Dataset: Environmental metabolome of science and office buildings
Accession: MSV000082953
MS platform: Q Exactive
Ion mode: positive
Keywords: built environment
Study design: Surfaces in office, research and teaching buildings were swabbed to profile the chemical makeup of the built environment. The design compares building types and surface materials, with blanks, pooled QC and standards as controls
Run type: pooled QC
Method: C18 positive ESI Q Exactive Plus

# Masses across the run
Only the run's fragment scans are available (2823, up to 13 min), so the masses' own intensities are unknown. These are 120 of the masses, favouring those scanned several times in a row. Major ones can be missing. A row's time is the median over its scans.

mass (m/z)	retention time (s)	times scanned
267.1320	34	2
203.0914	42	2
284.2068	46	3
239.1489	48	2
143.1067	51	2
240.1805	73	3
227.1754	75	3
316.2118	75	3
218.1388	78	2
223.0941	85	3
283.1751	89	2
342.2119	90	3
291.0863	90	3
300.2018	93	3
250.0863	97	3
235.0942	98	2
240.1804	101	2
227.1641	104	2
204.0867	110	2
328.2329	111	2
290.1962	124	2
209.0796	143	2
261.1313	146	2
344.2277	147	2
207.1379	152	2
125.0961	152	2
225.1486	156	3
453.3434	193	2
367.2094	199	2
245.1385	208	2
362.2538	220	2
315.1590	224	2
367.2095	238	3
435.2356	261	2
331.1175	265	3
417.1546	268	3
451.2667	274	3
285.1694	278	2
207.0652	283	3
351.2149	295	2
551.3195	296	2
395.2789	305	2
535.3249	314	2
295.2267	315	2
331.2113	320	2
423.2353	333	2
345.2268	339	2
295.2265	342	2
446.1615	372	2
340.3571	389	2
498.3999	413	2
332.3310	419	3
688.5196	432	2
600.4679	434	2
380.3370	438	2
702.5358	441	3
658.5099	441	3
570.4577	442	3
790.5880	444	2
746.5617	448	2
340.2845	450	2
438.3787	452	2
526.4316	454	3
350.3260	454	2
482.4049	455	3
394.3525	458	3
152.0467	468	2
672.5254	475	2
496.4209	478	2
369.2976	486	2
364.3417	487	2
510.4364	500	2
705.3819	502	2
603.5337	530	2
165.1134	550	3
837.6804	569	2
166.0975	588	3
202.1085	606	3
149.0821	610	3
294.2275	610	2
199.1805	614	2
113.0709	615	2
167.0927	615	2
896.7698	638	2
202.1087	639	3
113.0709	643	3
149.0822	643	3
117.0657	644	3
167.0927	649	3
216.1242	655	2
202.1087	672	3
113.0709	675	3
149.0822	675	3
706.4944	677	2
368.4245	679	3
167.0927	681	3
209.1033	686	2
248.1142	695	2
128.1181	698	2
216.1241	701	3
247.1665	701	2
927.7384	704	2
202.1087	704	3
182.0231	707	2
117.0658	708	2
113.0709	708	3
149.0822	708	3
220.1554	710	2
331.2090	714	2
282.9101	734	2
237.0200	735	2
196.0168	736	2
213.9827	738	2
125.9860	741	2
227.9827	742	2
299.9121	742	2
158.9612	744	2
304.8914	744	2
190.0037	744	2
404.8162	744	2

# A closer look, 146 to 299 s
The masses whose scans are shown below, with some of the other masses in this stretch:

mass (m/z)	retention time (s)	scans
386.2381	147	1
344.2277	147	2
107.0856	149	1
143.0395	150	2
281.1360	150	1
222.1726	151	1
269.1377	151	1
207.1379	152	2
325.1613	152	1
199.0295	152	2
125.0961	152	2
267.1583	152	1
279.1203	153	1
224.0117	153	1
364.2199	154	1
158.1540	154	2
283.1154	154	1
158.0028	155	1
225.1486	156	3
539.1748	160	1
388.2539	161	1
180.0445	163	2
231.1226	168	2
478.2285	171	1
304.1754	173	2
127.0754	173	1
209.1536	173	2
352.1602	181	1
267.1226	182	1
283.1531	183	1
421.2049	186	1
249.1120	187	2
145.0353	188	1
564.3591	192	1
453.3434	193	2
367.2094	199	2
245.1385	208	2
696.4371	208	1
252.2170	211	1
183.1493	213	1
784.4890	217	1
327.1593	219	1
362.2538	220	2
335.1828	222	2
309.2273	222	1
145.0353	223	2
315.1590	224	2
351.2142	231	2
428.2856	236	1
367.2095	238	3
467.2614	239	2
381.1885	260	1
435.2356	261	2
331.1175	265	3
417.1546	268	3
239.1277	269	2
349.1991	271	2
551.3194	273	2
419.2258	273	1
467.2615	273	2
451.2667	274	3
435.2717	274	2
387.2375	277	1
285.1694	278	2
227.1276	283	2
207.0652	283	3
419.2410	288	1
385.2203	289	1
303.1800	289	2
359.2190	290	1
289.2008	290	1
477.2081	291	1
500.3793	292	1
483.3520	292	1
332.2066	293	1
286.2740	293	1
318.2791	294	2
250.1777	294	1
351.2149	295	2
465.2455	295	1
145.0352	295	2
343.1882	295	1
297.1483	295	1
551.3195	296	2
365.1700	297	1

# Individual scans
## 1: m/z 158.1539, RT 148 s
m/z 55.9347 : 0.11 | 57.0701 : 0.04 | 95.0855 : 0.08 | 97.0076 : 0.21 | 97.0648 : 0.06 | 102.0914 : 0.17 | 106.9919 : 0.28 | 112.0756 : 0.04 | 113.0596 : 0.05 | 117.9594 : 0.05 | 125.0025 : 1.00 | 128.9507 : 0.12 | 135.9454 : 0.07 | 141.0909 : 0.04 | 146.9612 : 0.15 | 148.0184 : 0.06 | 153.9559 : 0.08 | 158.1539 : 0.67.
Best ion formula, uncertain: C9H20NO+. Much of the strong signal is not assigned to this ion.

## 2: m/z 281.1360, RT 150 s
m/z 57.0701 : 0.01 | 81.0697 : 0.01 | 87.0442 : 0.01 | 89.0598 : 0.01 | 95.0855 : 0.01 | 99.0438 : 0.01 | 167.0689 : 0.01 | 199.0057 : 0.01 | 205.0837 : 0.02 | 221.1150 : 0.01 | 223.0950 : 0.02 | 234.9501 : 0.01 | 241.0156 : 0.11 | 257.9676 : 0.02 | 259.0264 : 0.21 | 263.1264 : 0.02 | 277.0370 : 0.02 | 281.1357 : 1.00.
Best ion formula, uncertain: C13H22NaO5+. Another ion of the same compound would help confirm this.

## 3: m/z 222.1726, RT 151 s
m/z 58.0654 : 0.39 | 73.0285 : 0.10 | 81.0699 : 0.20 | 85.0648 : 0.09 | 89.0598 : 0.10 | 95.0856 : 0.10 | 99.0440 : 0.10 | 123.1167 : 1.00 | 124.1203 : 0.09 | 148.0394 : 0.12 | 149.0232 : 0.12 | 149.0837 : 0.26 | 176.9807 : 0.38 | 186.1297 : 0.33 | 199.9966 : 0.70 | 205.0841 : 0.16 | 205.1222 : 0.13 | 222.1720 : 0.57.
By mass alone: 58.0654 C3H8N+.

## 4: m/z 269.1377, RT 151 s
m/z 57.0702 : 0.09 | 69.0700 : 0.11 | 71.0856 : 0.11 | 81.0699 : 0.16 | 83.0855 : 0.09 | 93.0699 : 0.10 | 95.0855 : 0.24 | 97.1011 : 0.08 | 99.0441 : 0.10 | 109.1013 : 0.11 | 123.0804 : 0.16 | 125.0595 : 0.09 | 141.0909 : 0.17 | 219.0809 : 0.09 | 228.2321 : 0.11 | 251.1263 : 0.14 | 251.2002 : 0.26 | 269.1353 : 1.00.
Mass differences fit H2O to 251.1263, C6H10O4 to 123.0804. By mass alone: 141.0909 C8H13O2+, 125.0595 C7H9O2+, 123.0804 C8H11O+, 109.1013 C8H13+, 99.0441 C5H7O2+, 97.1011 C7H13+, 95.0855 C7H11+, 93.0699 C7H9+, 83.0855 C6H11+, 81.0699 C6H9+, 71.0856 C5H11+, 69.0700 C5H9+, 57.0702 C4H9+.

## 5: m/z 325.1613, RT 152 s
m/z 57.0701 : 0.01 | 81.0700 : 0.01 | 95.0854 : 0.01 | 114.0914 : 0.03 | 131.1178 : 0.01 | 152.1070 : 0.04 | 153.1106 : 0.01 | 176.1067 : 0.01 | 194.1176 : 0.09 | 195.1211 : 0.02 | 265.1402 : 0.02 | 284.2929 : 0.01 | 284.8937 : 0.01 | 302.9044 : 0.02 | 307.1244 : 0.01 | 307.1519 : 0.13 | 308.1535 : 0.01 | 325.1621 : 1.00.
Composition C15H26NaO6+; not identified further. This scan alone may not settle the call.

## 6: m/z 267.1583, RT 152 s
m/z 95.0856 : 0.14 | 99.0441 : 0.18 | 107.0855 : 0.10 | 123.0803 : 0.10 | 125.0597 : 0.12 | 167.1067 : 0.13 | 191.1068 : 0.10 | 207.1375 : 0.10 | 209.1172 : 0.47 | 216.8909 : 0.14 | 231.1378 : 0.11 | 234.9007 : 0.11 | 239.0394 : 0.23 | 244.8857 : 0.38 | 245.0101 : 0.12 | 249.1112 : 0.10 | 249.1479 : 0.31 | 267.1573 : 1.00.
Mass differences fit H2O to 249.1479, 2 H2O to 231.1378, C2H4O2 to 207.1375. By mass alone: 167.1067 C10H15O2+, 125.0597 C7H9O2+, 123.0803 C8H11O+, 107.0855 C8H11+, 99.0441 C5H7O2+, 95.0856 C7H11+.

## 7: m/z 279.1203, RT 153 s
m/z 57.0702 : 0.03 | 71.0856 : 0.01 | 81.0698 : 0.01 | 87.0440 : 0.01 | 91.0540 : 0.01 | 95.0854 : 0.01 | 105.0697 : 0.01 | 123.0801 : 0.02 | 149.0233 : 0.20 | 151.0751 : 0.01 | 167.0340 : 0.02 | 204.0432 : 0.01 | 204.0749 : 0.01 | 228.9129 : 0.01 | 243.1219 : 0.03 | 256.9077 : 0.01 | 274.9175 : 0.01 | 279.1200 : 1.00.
Best ion formula, uncertain: C13H20NaO5+. Estimated probability 0.80.
Annotated peaks: 279.1200 precursor; 243.1219 C12H19O5+ (loss of CHNa); 167.0340 C8H7O4+; 151.0751 C9H11O2+ (loss of C4H9NaO3); 149.0233 C8H5O3+; 123.0801 C8H11O+ (loss of C5H9NaO4); 105.0697 C8H9+ (loss of C5H11NaO5); 95.0854 C7H11+ (loss of C6H9NaO5); 91.0540 C7H7+ (loss of C6H13NaO5); 87.0440 C4H7O2+ (loss of C9H13NaO3); 81.0698 C6H9+ (loss of C7H11NaO5); 71.0856 C5H11+; 57.0702 C4H9+
Ranked candidates for C13H20O5 [M+Na]+: 0.07 CCOC(=O)CCC1(C(=O)OCC)CCCC1=O; 0.04 CCOC(=O)CC1(C(=O)OCC)CCCCC1=O; 0.89 not listed

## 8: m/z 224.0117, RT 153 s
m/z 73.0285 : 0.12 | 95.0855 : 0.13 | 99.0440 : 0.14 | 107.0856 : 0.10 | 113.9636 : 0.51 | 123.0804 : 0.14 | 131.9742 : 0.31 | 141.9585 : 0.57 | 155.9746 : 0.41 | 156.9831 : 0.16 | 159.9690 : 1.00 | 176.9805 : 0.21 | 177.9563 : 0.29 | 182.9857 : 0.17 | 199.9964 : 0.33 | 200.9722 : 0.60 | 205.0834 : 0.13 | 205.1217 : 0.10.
Reads as iron adduct ion (FeC7H10N3O2+). Estimated probability 0.86.

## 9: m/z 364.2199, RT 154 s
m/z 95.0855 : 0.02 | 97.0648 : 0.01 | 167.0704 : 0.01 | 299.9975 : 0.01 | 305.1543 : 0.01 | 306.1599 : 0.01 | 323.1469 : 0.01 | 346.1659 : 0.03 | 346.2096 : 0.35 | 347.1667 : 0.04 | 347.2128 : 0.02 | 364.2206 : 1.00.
Mass differences fit H2O to 346.2096. By mass alone: 95.0855 C7H11+.

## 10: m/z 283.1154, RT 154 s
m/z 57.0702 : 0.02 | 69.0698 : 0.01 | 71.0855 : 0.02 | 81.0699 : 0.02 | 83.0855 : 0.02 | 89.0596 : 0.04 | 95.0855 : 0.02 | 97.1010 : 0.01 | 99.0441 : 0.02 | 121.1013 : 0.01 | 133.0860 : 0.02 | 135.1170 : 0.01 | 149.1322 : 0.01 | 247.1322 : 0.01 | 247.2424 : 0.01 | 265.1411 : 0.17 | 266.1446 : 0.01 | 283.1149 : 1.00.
Best ion formula, uncertain: C12H20NaO6+. Another ion of the same compound would help confirm this.

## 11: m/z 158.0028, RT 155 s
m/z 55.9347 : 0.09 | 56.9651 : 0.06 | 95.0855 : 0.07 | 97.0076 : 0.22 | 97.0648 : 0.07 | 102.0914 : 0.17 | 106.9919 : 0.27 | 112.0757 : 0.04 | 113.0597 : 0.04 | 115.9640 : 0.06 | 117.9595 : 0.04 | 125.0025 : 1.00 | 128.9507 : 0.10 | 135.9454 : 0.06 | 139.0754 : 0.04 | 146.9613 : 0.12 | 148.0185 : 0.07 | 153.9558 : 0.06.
No confident match or formula.

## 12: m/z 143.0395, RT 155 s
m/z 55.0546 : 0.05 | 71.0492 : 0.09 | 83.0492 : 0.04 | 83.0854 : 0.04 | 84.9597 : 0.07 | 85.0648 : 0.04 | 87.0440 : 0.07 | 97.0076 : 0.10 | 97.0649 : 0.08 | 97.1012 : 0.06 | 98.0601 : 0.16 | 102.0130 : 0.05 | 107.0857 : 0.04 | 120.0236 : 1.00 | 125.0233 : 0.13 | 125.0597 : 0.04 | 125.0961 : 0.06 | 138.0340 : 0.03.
By mass alone: 98.0601 C5H8NO+, 97.0649 C6H9O+, 71.0492 C4H7O+.

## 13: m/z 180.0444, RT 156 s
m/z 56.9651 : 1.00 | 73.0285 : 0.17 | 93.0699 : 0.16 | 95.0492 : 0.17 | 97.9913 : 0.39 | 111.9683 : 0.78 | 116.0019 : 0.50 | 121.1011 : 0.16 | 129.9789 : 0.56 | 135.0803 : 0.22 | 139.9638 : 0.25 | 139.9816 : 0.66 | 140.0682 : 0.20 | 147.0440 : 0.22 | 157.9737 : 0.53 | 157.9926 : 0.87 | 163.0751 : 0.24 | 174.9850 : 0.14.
By mass alone: 73.0285 C3H5O2+.

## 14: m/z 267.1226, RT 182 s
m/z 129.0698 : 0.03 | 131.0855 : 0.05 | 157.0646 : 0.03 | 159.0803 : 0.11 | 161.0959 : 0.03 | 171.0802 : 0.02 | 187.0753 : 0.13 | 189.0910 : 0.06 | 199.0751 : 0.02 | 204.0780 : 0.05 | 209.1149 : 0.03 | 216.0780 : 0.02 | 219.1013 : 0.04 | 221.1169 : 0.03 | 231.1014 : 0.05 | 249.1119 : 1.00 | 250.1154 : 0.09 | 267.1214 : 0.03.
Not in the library, but it fragments like Citrinin (CC1=c2c(C)c(O)c(C(=O)O)c(O)c2=COC1C) offset by +16.0313 = +CH4. Formula C14H18O5, [M+H]+. The formula is firmer than the structure.
Annotated peaks: 267.1214 precursor; 249.1119 C14H17O4+ (loss of H2O); 231.1014 C14H15O3+ (loss of 2 H2O); 221.1169 C13H17O3+ (loss of CH2O2); 219.1013 C13H15O3+ (loss of CH4O2); 189.0910 C12H13O2+ (loss of C2H6O3); 187.0753 C12H11O2+; 159.0803 C11H11O+ (loss of C3H8O4); 131.0855 C10H11+ (loss of C4H8O5)

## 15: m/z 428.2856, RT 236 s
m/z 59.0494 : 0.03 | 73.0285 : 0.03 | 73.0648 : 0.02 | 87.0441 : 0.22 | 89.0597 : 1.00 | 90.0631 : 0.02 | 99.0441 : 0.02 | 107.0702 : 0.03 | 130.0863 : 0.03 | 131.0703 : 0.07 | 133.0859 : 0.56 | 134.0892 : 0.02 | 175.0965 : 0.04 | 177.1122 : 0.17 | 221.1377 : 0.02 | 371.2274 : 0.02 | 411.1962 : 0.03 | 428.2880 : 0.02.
C19H42NO9+; most likely C19H38O9 as [M+NH4]+. No structure assigned. Estimated probability 0.92.
Annotated peaks: 428.2880 precursor; 177.1122 C8H17O4+; 175.0965 C8H15O4+; 133.0859 C6H13O3+; 131.0703 C6H11O3+; 89.0597 C4H9O2+; 87.0441 C4H7O2+

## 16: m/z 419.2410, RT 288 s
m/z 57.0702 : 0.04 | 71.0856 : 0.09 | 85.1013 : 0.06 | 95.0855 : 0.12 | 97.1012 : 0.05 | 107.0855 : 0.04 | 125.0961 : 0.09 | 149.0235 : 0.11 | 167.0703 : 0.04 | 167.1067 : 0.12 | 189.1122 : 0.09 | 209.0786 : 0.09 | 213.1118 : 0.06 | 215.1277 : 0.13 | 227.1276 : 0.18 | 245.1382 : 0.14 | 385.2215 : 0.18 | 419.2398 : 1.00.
Best ion formula, uncertain: C22H36NaO6+. This scan alone may not settle the call. Estimated probability 0.70.
Annotated peaks: 419.2398 precursor; 245.1382 C12H21O5+ (loss of C10H15NaO); 227.1276 C12H19O4+ (loss of C10H17NaO2); 215.1277 C11H19O4+; 213.1118 C11H17O4+; 209.0786 C9H14NaO4+; 189.1122 C9H17O4+; 167.1067 C10H15O2+; 167.0703 C9H11O3+; 149.0235 C8H5O3+; 125.0961 C8H13O+; 107.0855 C8H11+; 97.1012 C7H13+; 95.0855 C7H11+; 85.1013 C6H13+; 71.0856 C5H11+; 57.0702 C4H9+

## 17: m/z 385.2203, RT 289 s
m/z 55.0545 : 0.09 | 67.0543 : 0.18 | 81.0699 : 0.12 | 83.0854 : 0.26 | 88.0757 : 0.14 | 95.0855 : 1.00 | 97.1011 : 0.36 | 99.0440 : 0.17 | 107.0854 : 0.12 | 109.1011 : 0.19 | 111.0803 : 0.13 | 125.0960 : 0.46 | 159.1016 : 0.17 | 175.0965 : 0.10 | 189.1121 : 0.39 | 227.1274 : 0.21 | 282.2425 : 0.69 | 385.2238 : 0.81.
Best ion formula, uncertain: C20H33O7+. Another ion of the same compound would help confirm this. Estimated probability 0.70.
Annotated peaks: 385.2238 precursor; 227.1274 C12H19O4+ (loss of C8H14O3); 189.1121 C9H17O4+ (loss of C11H16O3); 175.0965 C8H15O4+; 159.1016 C8H15O3+; 125.0960 C8H13O+; 111.0803 C7H11O+; 109.1011 C8H13+; 107.0854 C8H11+; 99.0440 C5H7O2+; 97.1011 C7H13+; 95.0855 C7H11+; 83.0854 C6H11+; 81.0699 C6H9+; 67.0543 C5H7+; 55.0545 C4H7+

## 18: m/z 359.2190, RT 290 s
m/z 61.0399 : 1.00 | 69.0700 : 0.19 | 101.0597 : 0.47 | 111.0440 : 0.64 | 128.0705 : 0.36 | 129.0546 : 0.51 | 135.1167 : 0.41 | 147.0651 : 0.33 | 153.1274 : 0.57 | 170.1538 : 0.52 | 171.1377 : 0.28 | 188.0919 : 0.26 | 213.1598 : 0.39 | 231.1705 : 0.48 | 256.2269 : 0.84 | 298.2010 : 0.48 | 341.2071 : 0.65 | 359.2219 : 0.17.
By mass alone: 171.1377 C10H19O2+, 170.1538 C10H20NO+, 153.1274 C10H17O+, 147.0651 C6H11O4+, 135.1167 C10H15+, 129.0546 C6H9O3+, 128.0705 C6H10NO2+, 111.0440 C6H7O2+, 101.0597 C5H9O2+, 69.0700 C5H9+.

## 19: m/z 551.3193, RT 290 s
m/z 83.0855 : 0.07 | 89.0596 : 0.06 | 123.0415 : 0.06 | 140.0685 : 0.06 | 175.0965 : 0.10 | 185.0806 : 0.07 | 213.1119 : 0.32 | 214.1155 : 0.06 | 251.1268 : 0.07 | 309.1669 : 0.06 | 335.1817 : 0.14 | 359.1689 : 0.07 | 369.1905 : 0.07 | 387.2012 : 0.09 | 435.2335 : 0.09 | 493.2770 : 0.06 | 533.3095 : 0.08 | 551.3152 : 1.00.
Mass differences fit H2O to 533.3095. By mass alone: 89.0596 C4H9O2+, 83.0855 C6H11+. Possible markers: 89.0596 (polyethylene glycol unit).

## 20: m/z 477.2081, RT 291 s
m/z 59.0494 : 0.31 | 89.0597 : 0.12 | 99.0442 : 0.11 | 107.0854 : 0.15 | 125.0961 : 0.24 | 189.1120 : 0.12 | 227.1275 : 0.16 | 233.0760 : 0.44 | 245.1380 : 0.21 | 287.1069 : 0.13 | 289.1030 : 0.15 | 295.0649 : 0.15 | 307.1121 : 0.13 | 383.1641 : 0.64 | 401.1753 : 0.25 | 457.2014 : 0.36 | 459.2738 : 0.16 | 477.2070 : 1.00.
Mass differences fit HF to 457.2014. By mass alone: 125.0961 C8H13O+, 107.0854 C8H11+, 99.0442 C5H7O2+, 89.0597 C4H9O2+, 59.0494 C3H7O+. Possible markers: 89.0597 (polyethylene glycol unit).

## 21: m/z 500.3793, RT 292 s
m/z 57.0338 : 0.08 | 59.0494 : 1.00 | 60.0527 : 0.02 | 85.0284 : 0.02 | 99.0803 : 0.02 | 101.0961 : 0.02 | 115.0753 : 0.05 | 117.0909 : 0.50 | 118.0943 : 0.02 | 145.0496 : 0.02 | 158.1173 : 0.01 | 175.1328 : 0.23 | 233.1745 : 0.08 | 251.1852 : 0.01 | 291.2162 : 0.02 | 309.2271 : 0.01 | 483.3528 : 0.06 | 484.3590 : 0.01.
Likely PPG (8), CC(O)COC(C)COC(C)COC(C)COC(C)COC(C)COC(C)COC(C)CO (C24H50O9, [M+NH4]+). Estimated probability 0.72. Likely class: Organooxygen compounds.
Annotated peaks: 483.3528 C24H51O9+ (loss of NH3); 233.1745 C12H25O4+; 175.1328 C9H19O3+; 117.0909 C6H13O2+; 115.0753 C6H11O2+; 59.0494 C3H7O+; 57.0338 C3H5O+
Ranked candidates for C24H50O9 [M+NH4]+: 0.72 PPG (8), CC(O)COC(C)COC(C)COC(C)COC(C)COC(C)COC(C)COC(C)CO; 0.06 CC(O)COC(C)COC(C)COC(C)COCC(C)OCC(C)OCC(C)OCC(C)O; 0.22 not listed

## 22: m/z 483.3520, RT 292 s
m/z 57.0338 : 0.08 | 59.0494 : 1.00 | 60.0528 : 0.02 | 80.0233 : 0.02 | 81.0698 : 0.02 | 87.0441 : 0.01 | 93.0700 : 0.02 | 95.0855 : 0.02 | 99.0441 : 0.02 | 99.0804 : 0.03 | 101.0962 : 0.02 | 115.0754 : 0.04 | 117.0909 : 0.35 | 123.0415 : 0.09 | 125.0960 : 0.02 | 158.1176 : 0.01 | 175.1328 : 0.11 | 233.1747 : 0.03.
Comes out with scan 21, and together they fit one molecule, C24H50O9, as [M+NH4]+ there and [M+H]+ here. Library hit: PPG (8); C24H50O9; [M+H]+; CC(O)COC(C)COC(C)COC(C)COC(C)COC(C)COC(C)COC(C)CO.
Annotated peaks: 233.1747 C12H25O4+; 175.1328 C9H19O3+; 117.0909 C6H13O2+; 115.0754 C6H11O2+; 101.0962 C6H13O+; 99.0804 C6H11O+; 59.0494 C3H7O+; 57.0338 C3H5O+

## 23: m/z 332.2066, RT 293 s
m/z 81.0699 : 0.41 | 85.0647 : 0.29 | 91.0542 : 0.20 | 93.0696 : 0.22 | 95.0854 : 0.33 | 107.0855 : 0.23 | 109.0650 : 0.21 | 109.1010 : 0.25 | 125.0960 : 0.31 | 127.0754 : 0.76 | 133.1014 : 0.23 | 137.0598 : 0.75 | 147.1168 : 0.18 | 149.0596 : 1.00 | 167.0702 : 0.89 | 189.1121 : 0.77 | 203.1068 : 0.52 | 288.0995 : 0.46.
C16H30NO6+; most likely C16H26O6 as [M+NH4]+. No structure assigned. Estimated probability 0.86.
Annotated peaks: 203.1068 C13H15O2+; 189.1121 C9H17O4+ (loss of C7H13NO2); 167.0702 C9H11O3+; 149.0596 C9H9O2+; 147.1168 C11H15+; 137.0598 C8H9O2+; 133.1014 C10H13+; 127.0754 C7H11O2+; 125.0960 C8H13O+; 109.1010 C8H13+; 109.0650 C7H9O+; 107.0855 C8H11+; 95.0854 C7H11+; 93.0696 C7H9+; 91.0542 C7H7+; 85.0647 C5H9O+; 81.0699 C6H9+

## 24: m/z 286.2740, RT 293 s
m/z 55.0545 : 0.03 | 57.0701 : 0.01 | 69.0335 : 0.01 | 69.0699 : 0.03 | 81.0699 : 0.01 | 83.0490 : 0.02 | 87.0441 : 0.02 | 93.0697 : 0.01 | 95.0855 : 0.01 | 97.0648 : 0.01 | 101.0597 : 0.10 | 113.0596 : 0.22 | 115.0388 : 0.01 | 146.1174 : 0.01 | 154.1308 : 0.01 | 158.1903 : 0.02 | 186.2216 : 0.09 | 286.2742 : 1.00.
C17H36NO2+; most likely C17H36NO2 as [M]+. No structure assigned. Estimated probability 0.71.
Annotated peaks: 286.2742 precursor; 186.2216 C12H28N+ (loss of C5H8O2); 158.1903 C10H24N+ (loss of C7H12O2); 113.0596 C6H9O2+; 101.0597 C5H9O2+ (loss of C12H27N); 95.0855 C7H11+; 87.0441 C4H7O2+ (loss of C13H29N); 83.0490 C5H7O+; 81.0699 C6H9+; 69.0699 C5H9+; 69.0335 C4H5O+; 57.0701 C4H9+; 55.0545 C4H7+
Ranked candidates for C17H36NO2 [M]+: 0.11 CCCCCCCCCC[N+](C)(C)CCCCC(=O)O (in silico); 0.89 not listed

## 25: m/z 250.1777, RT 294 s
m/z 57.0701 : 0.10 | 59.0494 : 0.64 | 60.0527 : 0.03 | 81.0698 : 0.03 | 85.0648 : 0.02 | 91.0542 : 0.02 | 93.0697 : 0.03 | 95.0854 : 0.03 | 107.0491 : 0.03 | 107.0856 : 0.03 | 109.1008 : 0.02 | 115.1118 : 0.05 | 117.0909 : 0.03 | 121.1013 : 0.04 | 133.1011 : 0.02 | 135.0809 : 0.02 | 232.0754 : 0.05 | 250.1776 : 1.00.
Tentatively 13-aminotridec-8-enoic acid, NCCCCC=CCCCCCCC(=O)O or a related isomer (C13H25NO2, [M+Na]+). Another ion of the same compound would help confirm this. Estimated probability 0.60.
Annotated peaks: 250.1776 precursor; 121.1013 C9H13+; 115.1118 C7H15O+ (loss of C6H10NNaO); 107.0856 C8H11+; 95.0854 C7H11+ (loss of C6H14NNaO2); 81.0698 C6H9+ (loss of C7H16NNaO2); 59.0494 C3H7O+ (loss of C10H18NNaO); 57.0701 C4H9+ (loss of C9H16NNaO2)

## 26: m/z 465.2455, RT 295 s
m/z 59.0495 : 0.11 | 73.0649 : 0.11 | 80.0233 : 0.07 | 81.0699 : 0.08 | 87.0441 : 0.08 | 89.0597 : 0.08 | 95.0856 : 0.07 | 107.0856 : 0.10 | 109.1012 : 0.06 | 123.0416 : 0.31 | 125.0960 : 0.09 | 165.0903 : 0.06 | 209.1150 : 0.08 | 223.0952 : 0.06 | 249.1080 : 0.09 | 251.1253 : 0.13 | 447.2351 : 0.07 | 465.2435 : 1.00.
C23H38NaO8+; most likely C23H38O8 as [M+Na]+. No structure assigned. This scan alone may not settle the call. Estimated probability 0.73.
Annotated peaks: 465.2435 precursor; 447.2351 C23H36NaO7+ (loss of H2O); 251.1253 C12H20NaO4+; 209.1150 C10H18NaO3+; 165.0903 C10H13O2+; 125.0960 C8H13O+; 123.0416 C5H8NaO2+; 109.1012 C8H13+; 107.0856 C8H11+; 95.0856 C7H11+; 89.0597 C4H9O2+; 87.0441 C4H7O2+; 81.0699 C6H9+; 73.0649 C4H9O+; 59.0495 C3H7O+

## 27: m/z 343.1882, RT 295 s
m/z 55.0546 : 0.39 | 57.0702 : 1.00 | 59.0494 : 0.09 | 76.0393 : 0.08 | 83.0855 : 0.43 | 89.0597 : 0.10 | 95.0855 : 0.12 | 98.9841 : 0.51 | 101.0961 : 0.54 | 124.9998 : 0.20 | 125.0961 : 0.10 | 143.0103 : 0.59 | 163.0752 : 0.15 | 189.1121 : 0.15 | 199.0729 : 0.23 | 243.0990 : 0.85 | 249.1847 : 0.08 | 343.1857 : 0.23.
Tentatively bis(2-butoxyethyl) 2-hydroxyethyl phosphate, CCCCOCCOP(=O)(OCCO)OCCOCCCC or a related isomer (C14H31O7P, [M+H]+). Estimated probability 0.52. Likely class: Organic phosphoric acids and derivatives.
Annotated peaks: 343.1857 precursor; 243.0990 C8H20O6P+ (loss of C6H12O); 199.0729 C6H16O5P+ (loss of C8H16O2); 189.1121 C9H17O4+; 163.0752 C10H11O2+; 143.0103 C2H8O5P+; 125.0961 C8H13O+; 124.9998 C2H6O4P+; 101.0961 C6H13O+; 98.9841 H4O4P+; 95.0855 C7H11+; 89.0597 C4H9O2+; 83.0855 C6H11+; 59.0494 C3H7O+; 57.0702 C4H9+; 55.0546 C4H7+
Ranked candidates for C14H31O7P [M+H]+: 0.23 bis(2-butoxyethyl) 2-hydroxyethyl phosphate, CCCCOCCOP(=O)(OCCO)OCCOCCCC; 0.05 CCCCOCCOCCOP(=O)(O)OCCOCCCC (in silico); 0.72 not listed

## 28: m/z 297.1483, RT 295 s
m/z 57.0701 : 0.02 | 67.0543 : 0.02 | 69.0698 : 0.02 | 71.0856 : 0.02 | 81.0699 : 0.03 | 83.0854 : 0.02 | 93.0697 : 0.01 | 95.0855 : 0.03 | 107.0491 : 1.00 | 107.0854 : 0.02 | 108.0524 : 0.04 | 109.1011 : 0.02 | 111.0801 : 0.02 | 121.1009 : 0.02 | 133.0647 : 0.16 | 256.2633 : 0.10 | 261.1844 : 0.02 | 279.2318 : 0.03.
C19H21O3+; most likely C19H20O3 as [M+H]+. No structure assigned. Estimated probability 0.83.
Annotated peaks: 133.0647 C9H9O+ (loss of C10H12O2); 107.0491 C7H7O+ (loss of C12H14O2)
Ranked candidates for C19H20O3 [M+H]+: 0.35 Platyphyllenone, O=C(C=CCCc1ccc(O)cc1)CCc1ccc(O)cc1; 0.65 not listed

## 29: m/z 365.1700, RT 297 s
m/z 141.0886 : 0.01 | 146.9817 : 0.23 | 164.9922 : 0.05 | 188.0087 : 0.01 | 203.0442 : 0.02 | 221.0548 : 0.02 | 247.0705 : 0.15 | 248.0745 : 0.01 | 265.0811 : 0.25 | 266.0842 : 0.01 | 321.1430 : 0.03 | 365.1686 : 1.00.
Elutes with scan 27, and together they fit one molecule, C14H31O7P, as [M+H]+ there and [M+Na]+ here. Likely bis(2-butoxyethyl) 2-hydroxyethyl phosphate, CCCCOCCOP(=O)(OCCO)OCCOCCCC (C14H31O7P, [M+Na]+). Estimated probability 0.74.
Annotated peaks: 365.1686 precursor; 321.1430 C12H27NaO6P+ (loss of C2H4O); 265.0811 C8H19NaO6P+ (loss of C6H12O); 247.0705 C8H17NaO5P+ (loss of C6H14O2); 221.0548 C6H15NaO5P+ (loss of C8H16O2); 203.0442 C6H13NaO4P+ (loss of C8H18O3); 164.9922 C2H7NaO5P+; 146.9817 C2H5NaO4P+; 141.0886 C6H14NaO2+
Ranked candidates for C14H31O7P [M+Na]+: 0.74 bis(2-butoxyethyl) 2-hydroxyethyl phosphate, CCCCOCCOP(=O)(OCCO)OCCOCCCC; 0.26 not listed

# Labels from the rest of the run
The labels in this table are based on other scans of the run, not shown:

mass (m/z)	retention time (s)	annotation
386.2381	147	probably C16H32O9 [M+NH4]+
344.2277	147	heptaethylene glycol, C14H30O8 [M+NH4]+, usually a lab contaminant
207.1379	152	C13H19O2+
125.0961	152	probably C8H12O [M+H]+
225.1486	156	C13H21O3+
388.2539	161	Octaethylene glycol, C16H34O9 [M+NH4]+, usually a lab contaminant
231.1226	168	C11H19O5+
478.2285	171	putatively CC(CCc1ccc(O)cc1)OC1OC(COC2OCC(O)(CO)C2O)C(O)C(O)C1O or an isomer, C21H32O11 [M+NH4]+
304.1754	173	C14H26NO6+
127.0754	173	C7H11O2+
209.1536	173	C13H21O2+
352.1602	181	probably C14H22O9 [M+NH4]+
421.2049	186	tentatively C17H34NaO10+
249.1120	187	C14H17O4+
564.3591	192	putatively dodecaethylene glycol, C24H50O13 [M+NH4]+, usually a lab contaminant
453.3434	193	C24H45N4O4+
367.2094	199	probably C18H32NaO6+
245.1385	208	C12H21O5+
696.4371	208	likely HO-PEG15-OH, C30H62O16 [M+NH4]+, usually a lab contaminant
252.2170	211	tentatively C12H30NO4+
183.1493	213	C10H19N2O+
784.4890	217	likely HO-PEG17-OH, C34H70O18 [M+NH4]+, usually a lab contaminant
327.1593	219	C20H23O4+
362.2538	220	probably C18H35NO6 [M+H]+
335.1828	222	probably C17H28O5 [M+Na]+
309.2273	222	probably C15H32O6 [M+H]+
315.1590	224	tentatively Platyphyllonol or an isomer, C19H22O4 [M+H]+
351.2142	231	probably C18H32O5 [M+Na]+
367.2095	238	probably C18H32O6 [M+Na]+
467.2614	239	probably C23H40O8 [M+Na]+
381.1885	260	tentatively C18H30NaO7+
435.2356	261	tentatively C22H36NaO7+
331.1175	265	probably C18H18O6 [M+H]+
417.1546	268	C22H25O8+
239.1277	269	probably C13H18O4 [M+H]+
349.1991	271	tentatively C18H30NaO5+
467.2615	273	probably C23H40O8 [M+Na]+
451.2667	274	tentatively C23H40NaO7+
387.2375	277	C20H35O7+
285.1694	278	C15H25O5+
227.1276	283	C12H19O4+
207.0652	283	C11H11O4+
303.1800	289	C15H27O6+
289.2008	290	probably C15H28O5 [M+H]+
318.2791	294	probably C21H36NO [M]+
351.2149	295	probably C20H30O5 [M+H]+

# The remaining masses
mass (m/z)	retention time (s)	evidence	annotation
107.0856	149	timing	probably [M+H-H2O]+ of the molecule that gives 125.0961 (C8H12O)
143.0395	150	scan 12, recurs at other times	unknown (perhaps background, or a peak's tail)
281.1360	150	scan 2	tentatively C13H22NaO5+
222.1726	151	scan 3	unknown
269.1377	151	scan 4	unknown
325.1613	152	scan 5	probably C15H26NaO6+
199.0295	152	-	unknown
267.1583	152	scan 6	unknown
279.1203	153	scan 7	tentatively C13H20NaO5+
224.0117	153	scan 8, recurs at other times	probably an iron adduct ion (perhaps background, or a peak's tail)
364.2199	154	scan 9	unknown
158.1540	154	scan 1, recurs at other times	tentatively C9H20NO+ (the spectrum may be mixed) (perhaps background, or a peak's tail)
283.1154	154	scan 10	tentatively C12H20NaO6+
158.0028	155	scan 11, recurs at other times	unknown (perhaps background, or a peak's tail)
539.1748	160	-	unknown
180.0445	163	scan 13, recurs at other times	unknown (perhaps background, or a peak's tail)
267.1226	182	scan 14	probably C14H18O5 [M+H]+
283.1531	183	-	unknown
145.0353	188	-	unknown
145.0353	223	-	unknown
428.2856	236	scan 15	probably C19H38O9 [M+NH4]+, in a PEG-type series, so probably a contaminant
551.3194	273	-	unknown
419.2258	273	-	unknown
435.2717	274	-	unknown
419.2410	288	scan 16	tentatively C22H36NaO6+
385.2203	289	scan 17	tentatively C20H33O7+
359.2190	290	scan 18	unknown
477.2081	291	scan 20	unknown
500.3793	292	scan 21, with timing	probably [M+NH4]+ of the molecule that gives 483.3520 (putatively PPG (8)), usually a lab contaminant
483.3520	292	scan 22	putatively PPG (8), C24H50O9 [M+H]+, usually a lab contaminant
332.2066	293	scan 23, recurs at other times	probably C16H26O6 [M+NH4]+ (perhaps background, or a peak's tail)
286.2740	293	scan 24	probably C17H36NO2 [M]+
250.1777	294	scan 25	tentatively 13-aminotridec-8-enoic acid or an isomer, C13H25NO2 [M+Na]+
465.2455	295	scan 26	probably C23H38O8 [M+Na]+
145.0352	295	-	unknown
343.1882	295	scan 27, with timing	probably [M+H]+ of the molecule that gives 365.1700 (likely bis(2-butoxyethyl) 2-hydroxyethyl phosphate), usually a lab contaminant
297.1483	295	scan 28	probably C19H20O3 [M+H]+
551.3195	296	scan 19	unknown
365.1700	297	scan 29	likely bis(2-butoxyethyl) 2-hydroxyethyl phosphate, C14H31O7P [M+Na]+, usually a lab contaminant

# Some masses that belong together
- At 152 s, 2 masses probably come from one molecule, C8H12O: 125.0961 [M+H]+ and 107.0856 [M+H-H2O]+.
- At 292 s, 2 masses probably come from one molecule, putatively PPG (8) (C24H50O9), usually a lab contaminant: 483.3520 [M+H]+ and 500.3793 [M+NH4]+.
- At 297 s, 2 masses probably come from one molecule, likely bis(2-butoxyethyl) 2-hydroxyethyl phosphate (C14H31O7P), usually a lab contaminant: 365.1700 [M+Na]+ and 343.1882 [M+H]+.